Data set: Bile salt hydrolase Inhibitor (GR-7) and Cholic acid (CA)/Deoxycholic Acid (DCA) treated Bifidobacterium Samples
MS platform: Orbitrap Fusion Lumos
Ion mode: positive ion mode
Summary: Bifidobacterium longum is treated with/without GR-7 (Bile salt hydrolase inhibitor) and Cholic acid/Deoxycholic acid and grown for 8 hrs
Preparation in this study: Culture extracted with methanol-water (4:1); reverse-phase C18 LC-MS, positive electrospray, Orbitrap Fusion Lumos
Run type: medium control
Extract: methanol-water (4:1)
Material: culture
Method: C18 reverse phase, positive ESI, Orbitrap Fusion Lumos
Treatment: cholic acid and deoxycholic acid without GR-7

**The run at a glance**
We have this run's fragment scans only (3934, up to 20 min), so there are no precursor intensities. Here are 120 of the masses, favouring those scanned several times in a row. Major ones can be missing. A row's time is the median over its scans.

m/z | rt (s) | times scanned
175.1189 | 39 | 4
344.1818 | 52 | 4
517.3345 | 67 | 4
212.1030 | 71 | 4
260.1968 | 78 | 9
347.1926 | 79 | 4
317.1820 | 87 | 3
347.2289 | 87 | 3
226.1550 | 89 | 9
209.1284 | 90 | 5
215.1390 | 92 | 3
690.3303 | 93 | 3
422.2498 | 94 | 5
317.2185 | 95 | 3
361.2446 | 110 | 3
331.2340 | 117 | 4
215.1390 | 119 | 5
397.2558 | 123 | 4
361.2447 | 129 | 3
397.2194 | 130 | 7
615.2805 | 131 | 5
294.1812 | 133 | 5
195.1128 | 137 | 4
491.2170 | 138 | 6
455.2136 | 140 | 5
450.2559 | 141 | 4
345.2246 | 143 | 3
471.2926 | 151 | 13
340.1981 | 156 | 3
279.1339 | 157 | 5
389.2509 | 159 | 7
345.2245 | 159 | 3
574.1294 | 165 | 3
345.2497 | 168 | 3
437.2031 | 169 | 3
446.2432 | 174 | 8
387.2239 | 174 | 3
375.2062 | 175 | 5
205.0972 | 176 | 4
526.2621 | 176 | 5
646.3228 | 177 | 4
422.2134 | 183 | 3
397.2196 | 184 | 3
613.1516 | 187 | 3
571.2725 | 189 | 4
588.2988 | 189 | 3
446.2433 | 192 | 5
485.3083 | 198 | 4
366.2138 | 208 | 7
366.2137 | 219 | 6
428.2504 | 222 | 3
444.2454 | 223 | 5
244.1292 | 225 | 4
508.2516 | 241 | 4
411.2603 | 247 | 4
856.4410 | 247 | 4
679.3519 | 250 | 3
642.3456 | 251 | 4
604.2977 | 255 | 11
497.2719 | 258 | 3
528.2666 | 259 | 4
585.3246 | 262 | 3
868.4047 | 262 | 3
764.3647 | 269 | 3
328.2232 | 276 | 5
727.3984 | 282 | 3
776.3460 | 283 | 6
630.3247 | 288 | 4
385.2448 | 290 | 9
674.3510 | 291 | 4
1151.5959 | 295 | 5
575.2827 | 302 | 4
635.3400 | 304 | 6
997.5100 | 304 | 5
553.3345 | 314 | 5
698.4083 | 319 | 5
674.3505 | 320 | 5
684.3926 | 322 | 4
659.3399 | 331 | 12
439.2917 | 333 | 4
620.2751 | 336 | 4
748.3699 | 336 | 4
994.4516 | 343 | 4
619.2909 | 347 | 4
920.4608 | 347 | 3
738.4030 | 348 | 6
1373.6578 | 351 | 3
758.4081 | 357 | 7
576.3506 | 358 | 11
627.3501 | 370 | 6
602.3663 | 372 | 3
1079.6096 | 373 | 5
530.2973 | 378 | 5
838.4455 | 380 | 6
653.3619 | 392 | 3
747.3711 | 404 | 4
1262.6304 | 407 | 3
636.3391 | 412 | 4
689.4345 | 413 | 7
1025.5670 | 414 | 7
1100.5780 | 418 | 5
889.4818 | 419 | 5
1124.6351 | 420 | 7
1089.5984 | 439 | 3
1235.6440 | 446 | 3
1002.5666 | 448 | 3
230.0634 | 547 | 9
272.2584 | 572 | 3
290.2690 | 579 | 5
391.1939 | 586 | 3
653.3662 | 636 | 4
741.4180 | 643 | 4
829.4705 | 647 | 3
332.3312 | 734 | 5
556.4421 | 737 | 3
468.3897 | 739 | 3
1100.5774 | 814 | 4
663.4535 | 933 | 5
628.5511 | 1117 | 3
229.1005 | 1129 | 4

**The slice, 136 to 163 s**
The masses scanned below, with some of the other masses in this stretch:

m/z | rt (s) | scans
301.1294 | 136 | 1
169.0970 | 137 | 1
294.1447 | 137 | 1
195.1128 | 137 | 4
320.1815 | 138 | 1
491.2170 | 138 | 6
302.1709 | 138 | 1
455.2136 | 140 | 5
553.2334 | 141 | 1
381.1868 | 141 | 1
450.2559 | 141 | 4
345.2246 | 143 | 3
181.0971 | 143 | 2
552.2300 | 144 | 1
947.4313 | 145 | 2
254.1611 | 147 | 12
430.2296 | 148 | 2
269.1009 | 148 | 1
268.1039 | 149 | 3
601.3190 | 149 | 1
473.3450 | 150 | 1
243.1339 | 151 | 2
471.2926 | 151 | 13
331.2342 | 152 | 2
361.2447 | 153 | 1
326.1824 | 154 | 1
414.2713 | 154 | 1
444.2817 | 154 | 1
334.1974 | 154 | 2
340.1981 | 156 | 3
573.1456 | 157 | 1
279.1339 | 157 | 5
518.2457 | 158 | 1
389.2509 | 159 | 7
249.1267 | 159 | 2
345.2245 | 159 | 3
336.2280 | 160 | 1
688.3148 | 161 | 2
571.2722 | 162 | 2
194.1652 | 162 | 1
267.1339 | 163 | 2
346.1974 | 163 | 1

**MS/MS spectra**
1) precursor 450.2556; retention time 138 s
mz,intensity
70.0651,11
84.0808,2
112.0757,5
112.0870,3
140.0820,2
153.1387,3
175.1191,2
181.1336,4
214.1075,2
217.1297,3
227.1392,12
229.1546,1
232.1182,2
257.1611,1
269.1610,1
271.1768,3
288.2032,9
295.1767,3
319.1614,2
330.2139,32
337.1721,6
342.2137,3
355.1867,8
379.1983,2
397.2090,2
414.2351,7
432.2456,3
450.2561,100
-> Best ion formula, uncertain: C18H36N5O8+.
Peak formulas, by exact mass:
- 70.0651: C4H8N+
- 84.0808: C5H10N+
- 112.0757: C6H10NO+
- 112.0870: C5H10N3+
- 140.0820: C6H10N3O+
- 153.1387: C9H17N2+
- 175.1191: C6H15N4O2+
- 181.1336: C10H17N2O+
- 214.1075: C10H16NO4+
- 217.1297: C8H17N4O3+
- 227.1392: C11H19N2O3+
- 229.1546: C11H21N2O3+
- 269.1610: C12H21N4O3+
- 271.1768: C12H23N4O3+
- 288.2032: C12H26N5O3+
- 319.1614: C12H23N4O6+
- 330.2139: C14H28N5O4+
- 337.1721: C12H25N4O7+
- 342.2137: C15H28N5O4+
- 355.1867: C17H27N2O6+
- 379.1983: C18H27N4O5+
- 397.2090: C18H29N4O6+
- 414.2351: C18H32N5O6+
- 432.2456: C18H34N5O7+
- 450.2561: C18H36N5O8+ (precursor)

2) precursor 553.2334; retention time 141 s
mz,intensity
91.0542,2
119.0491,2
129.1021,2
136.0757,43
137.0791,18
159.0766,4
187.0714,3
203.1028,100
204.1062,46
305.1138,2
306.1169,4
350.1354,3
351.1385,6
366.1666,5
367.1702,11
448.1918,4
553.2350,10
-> Likely formula C24H33N5O10 ([M+H]+, ion C24H34N5O10+). What was isolated is the M+1 isotope of that ion.

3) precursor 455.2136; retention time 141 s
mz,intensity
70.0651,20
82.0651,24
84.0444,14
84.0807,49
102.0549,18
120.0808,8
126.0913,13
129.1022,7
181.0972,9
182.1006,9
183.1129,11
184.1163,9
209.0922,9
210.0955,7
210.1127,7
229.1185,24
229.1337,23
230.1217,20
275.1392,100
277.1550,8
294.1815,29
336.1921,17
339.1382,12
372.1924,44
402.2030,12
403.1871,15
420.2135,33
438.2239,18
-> Likely formula C20H30N4O8 ([M+H]+, ion C20H31N4O8+). A better scan would help confirm this.
Peak formulas, by exact mass:
- 70.0651: C4H8N+
- 82.0651: C5H8N+
- 84.0444: C4H6NO+
- 84.0807: C5H10N+
- 102.0549: C4H8NO2+
- 120.0808: C8H10N+
- 126.0913: C7H12NO+
- 129.1022: C6H13N2O+
- 181.0972: C9H13N2O2+
- 183.1129: C9H15N2O2+
- 209.0922: C10H13N2O3+
- 210.1127: C11H16NO3+
- 229.1185: C10H17N2O4+
- 229.1337: C14H17N2O+
- 275.1392: C15H19N2O3+
- 277.1550: C15H21N2O3+
- 294.1815: C15H24N3O3+
- 336.1921: C17H26N3O4+

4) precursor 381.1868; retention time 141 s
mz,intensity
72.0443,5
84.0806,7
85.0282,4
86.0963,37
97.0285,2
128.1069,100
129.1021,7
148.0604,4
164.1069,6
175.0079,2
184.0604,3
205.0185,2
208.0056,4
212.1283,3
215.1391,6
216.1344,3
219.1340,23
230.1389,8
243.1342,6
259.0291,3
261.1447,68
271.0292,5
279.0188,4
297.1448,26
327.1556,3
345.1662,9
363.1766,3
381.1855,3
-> Best ion formula, uncertain: C15H29N2O9+.
Peak formulas, by exact mass:
- 72.0443: C3H6NO+
- 84.0806: C5H10N+
- 86.0963: C5H12N+
- 128.1069: C7H14NO+
- 129.1021: C6H13N2O+
- 148.0604: C5H10NO4+
- 164.1069: C10H14NO+
- 215.1391: C10H19N2O3+
- 219.1340: C9H19N2O4+
- 230.1389: C11H20NO4+
- 243.1342: C11H19N2O4+
- 261.1447: C11H21N2O5+
- 297.1448: C14H21N2O5+
- 345.1662: C15H25N2O7+
- 381.1855: C15H29N2O9+ (precursor)
Candidates for C15H28N2O9 [M+H]+, with the chance of each:
- CCC(C)C(NCC1(O)OCC(O)C(O)C1O)C(=O)NC(CO)C(=O)O 0.09
- CC(C)CC(NC1OC(CO)C(O)C(O)C1O)C(=O)NC(CO)C(=O)O (in silico) 0.04
- none of these 0.87

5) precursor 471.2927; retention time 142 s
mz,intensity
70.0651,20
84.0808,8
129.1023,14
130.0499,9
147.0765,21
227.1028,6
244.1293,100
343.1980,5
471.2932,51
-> Likely formula C21H38N6O6 ([M+H]+, ion C21H39N6O6+). Likely class: Carboxylic acids and derivatives.
Peak formulas, by exact mass:
- 70.0651: C4H8N+
- 84.0808: C5H10N+
- 129.1023: C6H13N2O+
- 130.0499: C5H8NO3+
- 147.0765: C5H11N2O3+
- 227.1028: C10H15N2O4+
- 244.1293: C10H18N3O4+
- 343.1980: C15H27N4O5+
- 471.2932: C21H39N6O6+ (precursor)
Candidates for C21H38N6O6 [M+H]+, with the chance of each:
- CC(C)C(NC(=O)C(N)CCCCN)C(=O)N1CCCC1C(=O)NC(CCC(N)=O)C(=O)O (in silico) 0.20
- none of these 0.80

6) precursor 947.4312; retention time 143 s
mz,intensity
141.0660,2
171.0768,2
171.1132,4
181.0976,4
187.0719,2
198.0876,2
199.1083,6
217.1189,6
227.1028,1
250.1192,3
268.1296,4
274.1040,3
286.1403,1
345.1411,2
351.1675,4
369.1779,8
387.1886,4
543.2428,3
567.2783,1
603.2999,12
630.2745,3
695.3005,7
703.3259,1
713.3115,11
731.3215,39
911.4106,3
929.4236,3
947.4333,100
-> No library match. No confident formula. By mass alone: 171.1132 C8H15N2O2+, 171.0768 C7H11N2O3+.

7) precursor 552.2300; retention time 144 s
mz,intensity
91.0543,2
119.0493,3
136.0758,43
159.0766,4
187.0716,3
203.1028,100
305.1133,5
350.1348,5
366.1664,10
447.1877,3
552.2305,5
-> Tentatively CC(NC(=O)C(N)CC(=O)O)C(=O)NC(Cc1ccc(O)cc1)C(=O)N1CCCC1C(=O)NC(CO)C(=O)O or a related isomer (C24H33N5O10, [M+H]+). Likely class: Polypeptides.
Peak formulas, by exact mass:
- 136.0758: C8H10NO+
- 203.1028: C8H15N2O4+
- 305.1133: C15H17N2O5+
- 350.1348: C16H20N3O6+
- 366.1664: C17H24N3O6+
- 552.2305: C24H34N5O10+ (precursor)

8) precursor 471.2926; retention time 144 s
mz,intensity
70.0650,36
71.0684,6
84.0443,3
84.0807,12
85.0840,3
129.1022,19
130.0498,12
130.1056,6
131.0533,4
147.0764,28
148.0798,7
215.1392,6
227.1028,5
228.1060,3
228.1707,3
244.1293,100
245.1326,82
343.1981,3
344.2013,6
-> Likely formula C21H38N6O6 ([M+H]+, ion C21H39N6O6+).
Peak formulas, by exact mass:
- 70.0650: C4H8N+
- 84.0807: C5H10N+
- 129.1022: C6H13N2O+
- 130.0498: C5H8NO3+
- 147.0764: C5H11N2O3+
- 215.1392: C10H19N2O3+
- 227.1028: C10H15N2O4+
- 244.1293: C10H18N3O4+
Candidates for C21H38N6O6 [M+H]+, with the chance of each:
- CC(C)C(NC(=O)C(N)CCCCN)C(=O)N1CCCC1C(=O)NC(CCC(N)=O)C(=O)O (in silico) 0.20
- none of these 0.80

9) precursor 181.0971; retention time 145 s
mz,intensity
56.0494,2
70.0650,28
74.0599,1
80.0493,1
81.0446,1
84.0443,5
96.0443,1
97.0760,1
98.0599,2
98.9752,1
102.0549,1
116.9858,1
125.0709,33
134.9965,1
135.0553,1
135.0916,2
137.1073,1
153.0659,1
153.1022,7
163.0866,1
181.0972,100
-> Ion formula C9H13N2O2+; adduct and structure open. May be an in-source fragment.
Peak formulas, by exact mass:
- 56.0494: C3H6N+
- 70.0650: C4H8N+
- 84.0443: C4H6NO+
- 96.0443: C5H6NO+
- 98.0599: C5H8NO+
- 102.0549: C4H8NO2+
- 125.0709: C6H9N2O+
- 135.0916: C8H11N2+
- 153.1022: C8H13N2O+
- 181.0972: C9H13N2O2+ (precursor)

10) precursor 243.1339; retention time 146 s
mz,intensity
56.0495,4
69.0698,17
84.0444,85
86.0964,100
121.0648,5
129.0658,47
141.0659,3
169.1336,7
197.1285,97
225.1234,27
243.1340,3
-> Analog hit: Pyroglutamylvaline | CC(C)C(NC(=O)C1CCC(=O)N1)C(=O)O | [M+H]+ | delta +14.0157 | +CH2. (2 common, 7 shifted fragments) That gives C11H18N2O4 ([M+H]+). The formula is firmer than the structure.
Peak formulas, by exact mass:
- 56.0495: C3H6N+
- 69.0698: C5H9+
- 84.0444: C4H6NO+
- 86.0964: C5H12N+
- 129.0658: C5H9N2O2+
- 169.1336: C9H17N2O+
- 197.1285: C10H17N2O2+
- 225.1234: C11H17N2O3+
- 243.1340: C11H19N2O4+ (precursor)

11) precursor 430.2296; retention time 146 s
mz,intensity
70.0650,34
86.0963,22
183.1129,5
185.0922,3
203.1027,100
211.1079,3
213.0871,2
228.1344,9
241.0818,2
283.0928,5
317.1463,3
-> Likely formula C18H31N5O7 ([M+H]+, ion C18H32N5O7+). Likely class: Polypeptides.
Peak formulas, by exact mass:
- 70.0650: C4H8N+
- 86.0963: C5H12N+
- 183.1129: C9H15N2O2+
- 203.1027: C8H15N2O4+
- 228.1344: C10H18N3O3+
- 283.0928: C12H15N2O6+
Candidates for C18H31N5O7 [M+H]+, with the chance of each:
- CCC(C)C(N)C(=O)NC(CC(N)=O)C(=O)N1CCCC1C(=O)NC(CO)C(=O)O (in silico) 0.14
- none of these 0.86

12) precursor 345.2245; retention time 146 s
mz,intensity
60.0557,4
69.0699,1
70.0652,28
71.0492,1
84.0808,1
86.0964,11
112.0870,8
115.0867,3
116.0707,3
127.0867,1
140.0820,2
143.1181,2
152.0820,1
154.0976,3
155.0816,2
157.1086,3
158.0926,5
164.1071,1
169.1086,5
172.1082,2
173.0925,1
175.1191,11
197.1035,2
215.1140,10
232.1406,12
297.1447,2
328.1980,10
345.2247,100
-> Ion formula C14H29N6O4+; adduct and structure open. Likely class: Polypeptides.
Peak formulas, by exact mass:
- 69.0699: C5H9+
- 70.0652: C4H8N+
- 71.0492: C4H7O+
- 84.0808: C5H10N+
- 86.0964: C5H12N+
- 112.0870: C5H10N3+
- 115.0867: C5H11N2O+
- 116.0707: C5H10NO2+
- 127.0867: C6H11N2O+
- 140.0820: C6H10N3O+
- 143.1181: C7H15N2O+
- 152.0820: C7H10N3O+
- 154.0976: C7H12N3O+
- 155.0816: C7H11N2O2+
- 157.1086: C6H13N4O+
- 158.0926: C6H12N3O2+
- 164.1071: C10H14NO+
- 169.1086: C7H13N4O+
- 172.1082: C7H14N3O2+
- 173.0925: C7H13N2O3+
- 175.1191: C6H15N4O2+
- 197.1035: C8H13N4O2+
- 215.1140: C8H15N4O3+
- 232.1406: C8H18N5O3+
- 328.1980: C14H26N5O4+
- 345.2247: C14H29N6O4+ (precursor)

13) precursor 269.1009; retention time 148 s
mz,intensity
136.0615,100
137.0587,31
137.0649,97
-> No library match. No confident formula. Precursor loses C5H8O4 to 137.0587. By mass alone: 136.0615 C5H6N5+.

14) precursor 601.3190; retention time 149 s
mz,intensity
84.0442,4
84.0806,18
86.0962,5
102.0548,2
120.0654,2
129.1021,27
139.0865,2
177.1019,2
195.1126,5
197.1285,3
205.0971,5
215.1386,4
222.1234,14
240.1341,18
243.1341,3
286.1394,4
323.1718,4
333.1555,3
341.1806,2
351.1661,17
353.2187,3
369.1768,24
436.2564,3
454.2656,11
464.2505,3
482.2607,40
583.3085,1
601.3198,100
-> Likely formula C26H44N6O10 ([M+H]+, ion C26H45N6O10+).
Peak formulas, by exact mass:
- 84.0442: C4H6NO+
- 84.0806: C5H10N+
- 86.0962: C5H12N+
- 102.0548: C4H8NO2+
- 120.0654: C4H10NO3+
- 129.1021: C6H13N2O+
- 139.0865: C7H11N2O+
- 177.1019: C10H13N2O+
- 195.1126: C10H15N2O2+
- 197.1285: C10H17N2O2+
- 205.0971: C11H13N2O2+
- 215.1386: C10H19N2O3+
- 222.1234: C11H16N3O2+
- 240.1341: C11H18N3O3+
- 243.1341: C11H19N2O4+
- 286.1394: C12H20N3O5+
- 323.1718: C15H23N4O4+
- 333.1555: C16H21N4O4+
- 341.1806: C14H29O9+
- 351.1661: C16H23N4O5+
- 353.2187: C17H29N4O4+
- 369.1768: C16H25N4O6+
- 464.2505: C22H34N5O6+
- 482.2607: C22H36N5O7+
- 601.3198: C26H45N6O10+ (precursor)
Candidates for C26H44N6O10 [M+H]+, with the chance of each:
- CCC(C)C(NC(=O)C(CCC(=O)O)NC(=O)C(CCCCN)NC(=O)C1CCC(=O)N1)C(=O)NC(C(=O)O)C(C)O (in silico) 0.12
- none of these 0.88

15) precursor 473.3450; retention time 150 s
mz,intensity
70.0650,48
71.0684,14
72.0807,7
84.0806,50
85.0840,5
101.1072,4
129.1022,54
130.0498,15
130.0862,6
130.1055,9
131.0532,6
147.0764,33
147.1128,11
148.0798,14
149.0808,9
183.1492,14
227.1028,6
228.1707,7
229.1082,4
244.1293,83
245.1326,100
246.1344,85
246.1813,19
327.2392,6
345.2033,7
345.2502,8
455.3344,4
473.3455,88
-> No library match. Formula candidates: C22H45N6O5+, score 0.65. Top candidate: [M+H]+ of C22H44N6O5. If C22H45N6O5+: fragment formulas: 455.3344 C22H43N6O4+, 345.2502 C16H33N4O4+, 327.2392 C16H31N4O3+, 246.1813 C11H24N3O3+, 244.1293 C10H18N3O4+, 229.1082 C12H13N4O+, 228.1707 C11H22N3O2+, 227.1028 C10H15N2O4+, 183.1492 C10H19N2O+, 149.0808 C6H13O4+, 147.1128 C6H15N2O2+, 147.0764 C5H11N2O3+, 130.0862 C6H12NO2+, 130.0498 C5H8NO3+, 129.1022 C6H13N2O+, 101.1072 C5H13N2+, 84.0806 C5H10N+, 72.0807 C4H10N+, 70.0650 C4H8N+.

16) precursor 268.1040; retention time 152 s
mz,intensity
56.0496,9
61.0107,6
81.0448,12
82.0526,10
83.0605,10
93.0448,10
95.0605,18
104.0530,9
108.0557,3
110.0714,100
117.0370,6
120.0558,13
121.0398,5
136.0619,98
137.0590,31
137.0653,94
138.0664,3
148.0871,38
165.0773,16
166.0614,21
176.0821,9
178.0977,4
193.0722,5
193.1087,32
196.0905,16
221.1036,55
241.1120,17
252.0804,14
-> Tentatively Adenosine, Nc1ncnc2c1ncn2C1OC(CO)C(O)C1O or a related isomer (C10H13N5O4, [M+H]+).
Peak formulas, by exact mass:
- 56.0496: C3H6N+
- 81.0448: C4H5N2+
- 83.0605: C4H7N2+
- 93.0448: C5H5N2+
- 95.0605: C5H7N2+
- 110.0714: C5H8N3+
- 120.0558: C6H6N3+
- 121.0398: C6H5N2O+
- 136.0619: C5H6N5+
- 148.0871: C8H10N3+
- 165.0773: C7H9N4O+
- 166.0614: C7H8N3O2+
- 176.0821: C9H10N3O+
- 193.0722: C8H9N4O2+
- 193.1087: C9H13N4O+
Candidates for C10H13N5O4 [M+H]+, with the chance of each:
- Adenosine, Nc1ncnc2c1ncn2C1OC(CO)C(O)C1O 0.25
- none of these 0.75

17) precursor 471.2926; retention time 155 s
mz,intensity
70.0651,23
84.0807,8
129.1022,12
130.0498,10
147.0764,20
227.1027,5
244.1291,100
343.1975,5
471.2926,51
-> Likely formula C21H38N6O6 ([M+H]+, ion C21H39N6O6+).
Peak formulas, by exact mass:
- 70.0651: C4H8N+
- 84.0807: C5H10N+
- 129.1022: C6H13N2O+
- 130.0498: C5H8NO3+
- 147.0764: C5H11N2O3+
- 227.1027: C10H15N2O4+
- 244.1291: C10H18N3O4+
- 343.1975: C15H27N4O5+
- 471.2926: C21H39N6O6+ (precursor)
Candidates for C21H38N6O6 [M+H]+, with the chance of each:
- CC(C)C(NC(=O)C(N)CCCCN)C(=O)N1CCCC1C(=O)NC(CCC(N)=O)C(=O)O (in silico) 0.20
- none of these 0.80

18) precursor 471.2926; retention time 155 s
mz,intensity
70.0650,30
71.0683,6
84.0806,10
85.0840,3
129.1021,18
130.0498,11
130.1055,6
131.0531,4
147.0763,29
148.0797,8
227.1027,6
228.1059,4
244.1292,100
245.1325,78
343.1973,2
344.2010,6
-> Likely formula C21H38N6O6 ([M+H]+, ion C21H39N6O6+). Likely class: Carboxylic acids and derivatives.
Peak formulas, by exact mass:
- 70.0650: C4H8N+
- 84.0806: C5H10N+
- 129.1021: C6H13N2O+
- 130.0498: C5H8NO3+
- 147.0763: C5H11N2O3+
- 227.1027: C10H15N2O4+
- 244.1292: C10H18N3O4+
Candidates for C21H38N6O6 [M+H]+, with the chance of each:
- CC(C)C(NC(=O)C(N)CCCCN)C(=O)N1CCCC1C(=O)NC(CCC(N)=O)C(=O)O (in silico) 0.20
- none of these 0.80

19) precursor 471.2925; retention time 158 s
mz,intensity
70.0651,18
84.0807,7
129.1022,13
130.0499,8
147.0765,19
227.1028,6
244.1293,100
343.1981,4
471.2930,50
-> Likely formula C21H38N6O6 ([M+H]+, ion C21H39N6O6+).
Peak formulas, by exact mass:
- 70.0651: C4H8N+
- 84.0807: C5H10N+
- 129.1022: C6H13N2O+
- 130.0499: C5H8NO3+
- 147.0765: C5H11N2O3+
- 227.1028: C10H15N2O4+
- 244.1293: C10H18N3O4+
- 343.1981: C15H27N4O5+
- 471.2930: C21H39N6O6+ (precursor)
Candidates for C21H38N6O6 [M+H]+, with the chance of each:
- CC(C)C(NC(=O)C(N)CCCCN)C(=O)N1CCCC1C(=O)NC(CCC(N)=O)C(=O)O (in silico) 0.20
- none of these 0.80

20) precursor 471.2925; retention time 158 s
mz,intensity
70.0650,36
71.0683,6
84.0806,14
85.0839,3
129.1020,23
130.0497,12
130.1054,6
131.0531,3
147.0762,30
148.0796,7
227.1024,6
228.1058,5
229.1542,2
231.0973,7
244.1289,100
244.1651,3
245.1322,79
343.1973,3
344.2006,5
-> Likely formula C21H38N6O6 ([M+H]+, ion C21H39N6O6+).
Peak formulas, by exact mass:
- 70.0650: C4H8N+
- 84.0806: C5H10N+
- 129.1020: C6H13N2O+
- 130.0497: C5H8NO3+
- 147.0762: C5H11N2O3+
- 227.1024: C10H15N2O4+
- 231.0973: C9H15N2O5+
- 244.1289: C10H18N3O4+
Candidates for C21H38N6O6 [M+H]+, with the chance of each:
- CC(C)C(NC(=O)C(N)CCCCN)C(=O)N1CCCC1C(=O)NC(CCC(N)=O)C(=O)O (in silico) 0.20
- none of these 0.80

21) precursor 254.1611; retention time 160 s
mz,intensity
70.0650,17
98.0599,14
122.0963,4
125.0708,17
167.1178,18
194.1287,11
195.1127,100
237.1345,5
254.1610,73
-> Tentatively Verpacamide A, NC(N)=NCCCC1NC(=O)C2CCCN2C1=O or a related isomer (C11H19N5O2, [M+H]+).
Peak formulas, by exact mass:
- 70.0650: C4H8N+
- 98.0599: C5H8NO+
- 125.0708: C6H9N2O+
- 167.1178: C9H15N2O+
- 194.1287: C10H16N3O+
- 195.1127: C10H15N2O2+
- 237.1345: C11H17N4O2+
- 254.1610: C11H20N5O2+ (precursor)

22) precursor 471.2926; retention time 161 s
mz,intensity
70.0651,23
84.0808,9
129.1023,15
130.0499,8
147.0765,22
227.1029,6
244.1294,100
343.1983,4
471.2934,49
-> Likely formula C21H38N6O6 ([M+H]+, ion C21H39N6O6+).
Peak formulas, by exact mass:
- 70.0651: C4H8N+
- 84.0808: C5H10N+
- 129.1023: C6H13N2O+
- 130.0499: C5H8NO3+
- 147.0765: C5H11N2O3+
- 244.1294: C10H18N3O4+
- 343.1983: C15H27N4O5+
- 471.2934: C21H39N6O6+ (precursor)
Candidates for C21H38N6O6 [M+H]+, with the chance of each:
- CC(C)C(NC(=O)C(N)CCCCN)C(=O)N1CCCC1C(=O)NC(CCC(N)=O)C(=O)O (in silico) 0.20
- none of these 0.80

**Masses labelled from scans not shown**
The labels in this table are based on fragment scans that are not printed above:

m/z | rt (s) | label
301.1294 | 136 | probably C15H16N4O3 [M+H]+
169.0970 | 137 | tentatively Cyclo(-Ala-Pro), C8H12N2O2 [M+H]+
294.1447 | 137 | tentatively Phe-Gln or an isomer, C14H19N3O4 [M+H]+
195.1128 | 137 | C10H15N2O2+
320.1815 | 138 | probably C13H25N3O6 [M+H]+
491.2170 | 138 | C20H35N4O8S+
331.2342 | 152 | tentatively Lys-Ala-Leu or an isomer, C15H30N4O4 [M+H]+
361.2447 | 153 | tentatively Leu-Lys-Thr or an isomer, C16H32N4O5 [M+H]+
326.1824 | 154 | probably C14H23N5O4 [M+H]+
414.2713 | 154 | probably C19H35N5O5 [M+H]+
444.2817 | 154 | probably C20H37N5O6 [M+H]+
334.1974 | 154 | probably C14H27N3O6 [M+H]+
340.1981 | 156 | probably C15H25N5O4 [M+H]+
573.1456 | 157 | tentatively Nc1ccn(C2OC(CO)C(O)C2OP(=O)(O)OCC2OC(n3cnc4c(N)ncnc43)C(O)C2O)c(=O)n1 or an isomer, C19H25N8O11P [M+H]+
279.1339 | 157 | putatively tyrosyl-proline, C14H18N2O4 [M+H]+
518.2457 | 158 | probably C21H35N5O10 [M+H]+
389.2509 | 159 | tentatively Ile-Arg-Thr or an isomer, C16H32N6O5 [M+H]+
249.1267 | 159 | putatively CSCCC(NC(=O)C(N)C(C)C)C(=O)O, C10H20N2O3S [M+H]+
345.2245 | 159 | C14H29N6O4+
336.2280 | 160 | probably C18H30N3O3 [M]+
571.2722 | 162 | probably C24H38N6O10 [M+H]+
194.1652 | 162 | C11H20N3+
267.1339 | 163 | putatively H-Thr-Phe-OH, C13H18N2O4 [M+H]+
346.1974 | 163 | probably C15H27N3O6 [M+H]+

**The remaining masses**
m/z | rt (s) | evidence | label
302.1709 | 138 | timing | probably [M+H-H2O]+ of the molecule that gives 320.1815 (C13H25N3O6)
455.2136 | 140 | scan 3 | probably C20H30N4O8 [M+H]+
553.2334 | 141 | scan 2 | perhaps an isotope peak of C24H34N5O10+
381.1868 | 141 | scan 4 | tentatively C15H29N2O9+
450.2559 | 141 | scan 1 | tentatively C18H36N5O8+
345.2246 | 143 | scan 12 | C14H29N6O4+
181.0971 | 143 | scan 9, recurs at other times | C9H13N2O2+ (perhaps background, or a peak's tail)
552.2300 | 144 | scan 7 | tentatively CC(NC(=O)C(N)CC(=O)O)C(=O)NC(Cc1ccc(O)cc1)C(=O)N1CCCC1C(=O)NC(CO)C(=O)O or an isomer, C24H33N5O10 [M+H]+
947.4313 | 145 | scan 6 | unknown
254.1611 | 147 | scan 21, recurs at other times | tentatively Verpacamide A or an isomer, C11H19N5O2 [M+H]+ (perhaps background, or a peak's tail)
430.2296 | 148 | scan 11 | probably C18H31N5O7 [M+H]+
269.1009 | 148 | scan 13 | unknown
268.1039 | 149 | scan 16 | tentatively Adenosine or an isomer, C10H13N5O4 [M+H]+
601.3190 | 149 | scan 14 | probably C26H44N6O10 [M+H]+
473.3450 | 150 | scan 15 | unknown
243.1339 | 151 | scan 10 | probably C11H18N2O4 [M+H]+
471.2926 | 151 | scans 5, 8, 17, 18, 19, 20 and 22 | probably C21H38N6O6 [M+H]+
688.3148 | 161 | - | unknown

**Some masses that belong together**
- At 138 s, 2 masses probably come from one molecule, C13H25N3O6: 320.1815 [M+H]+ and 302.1709 [M+H-H2O]+.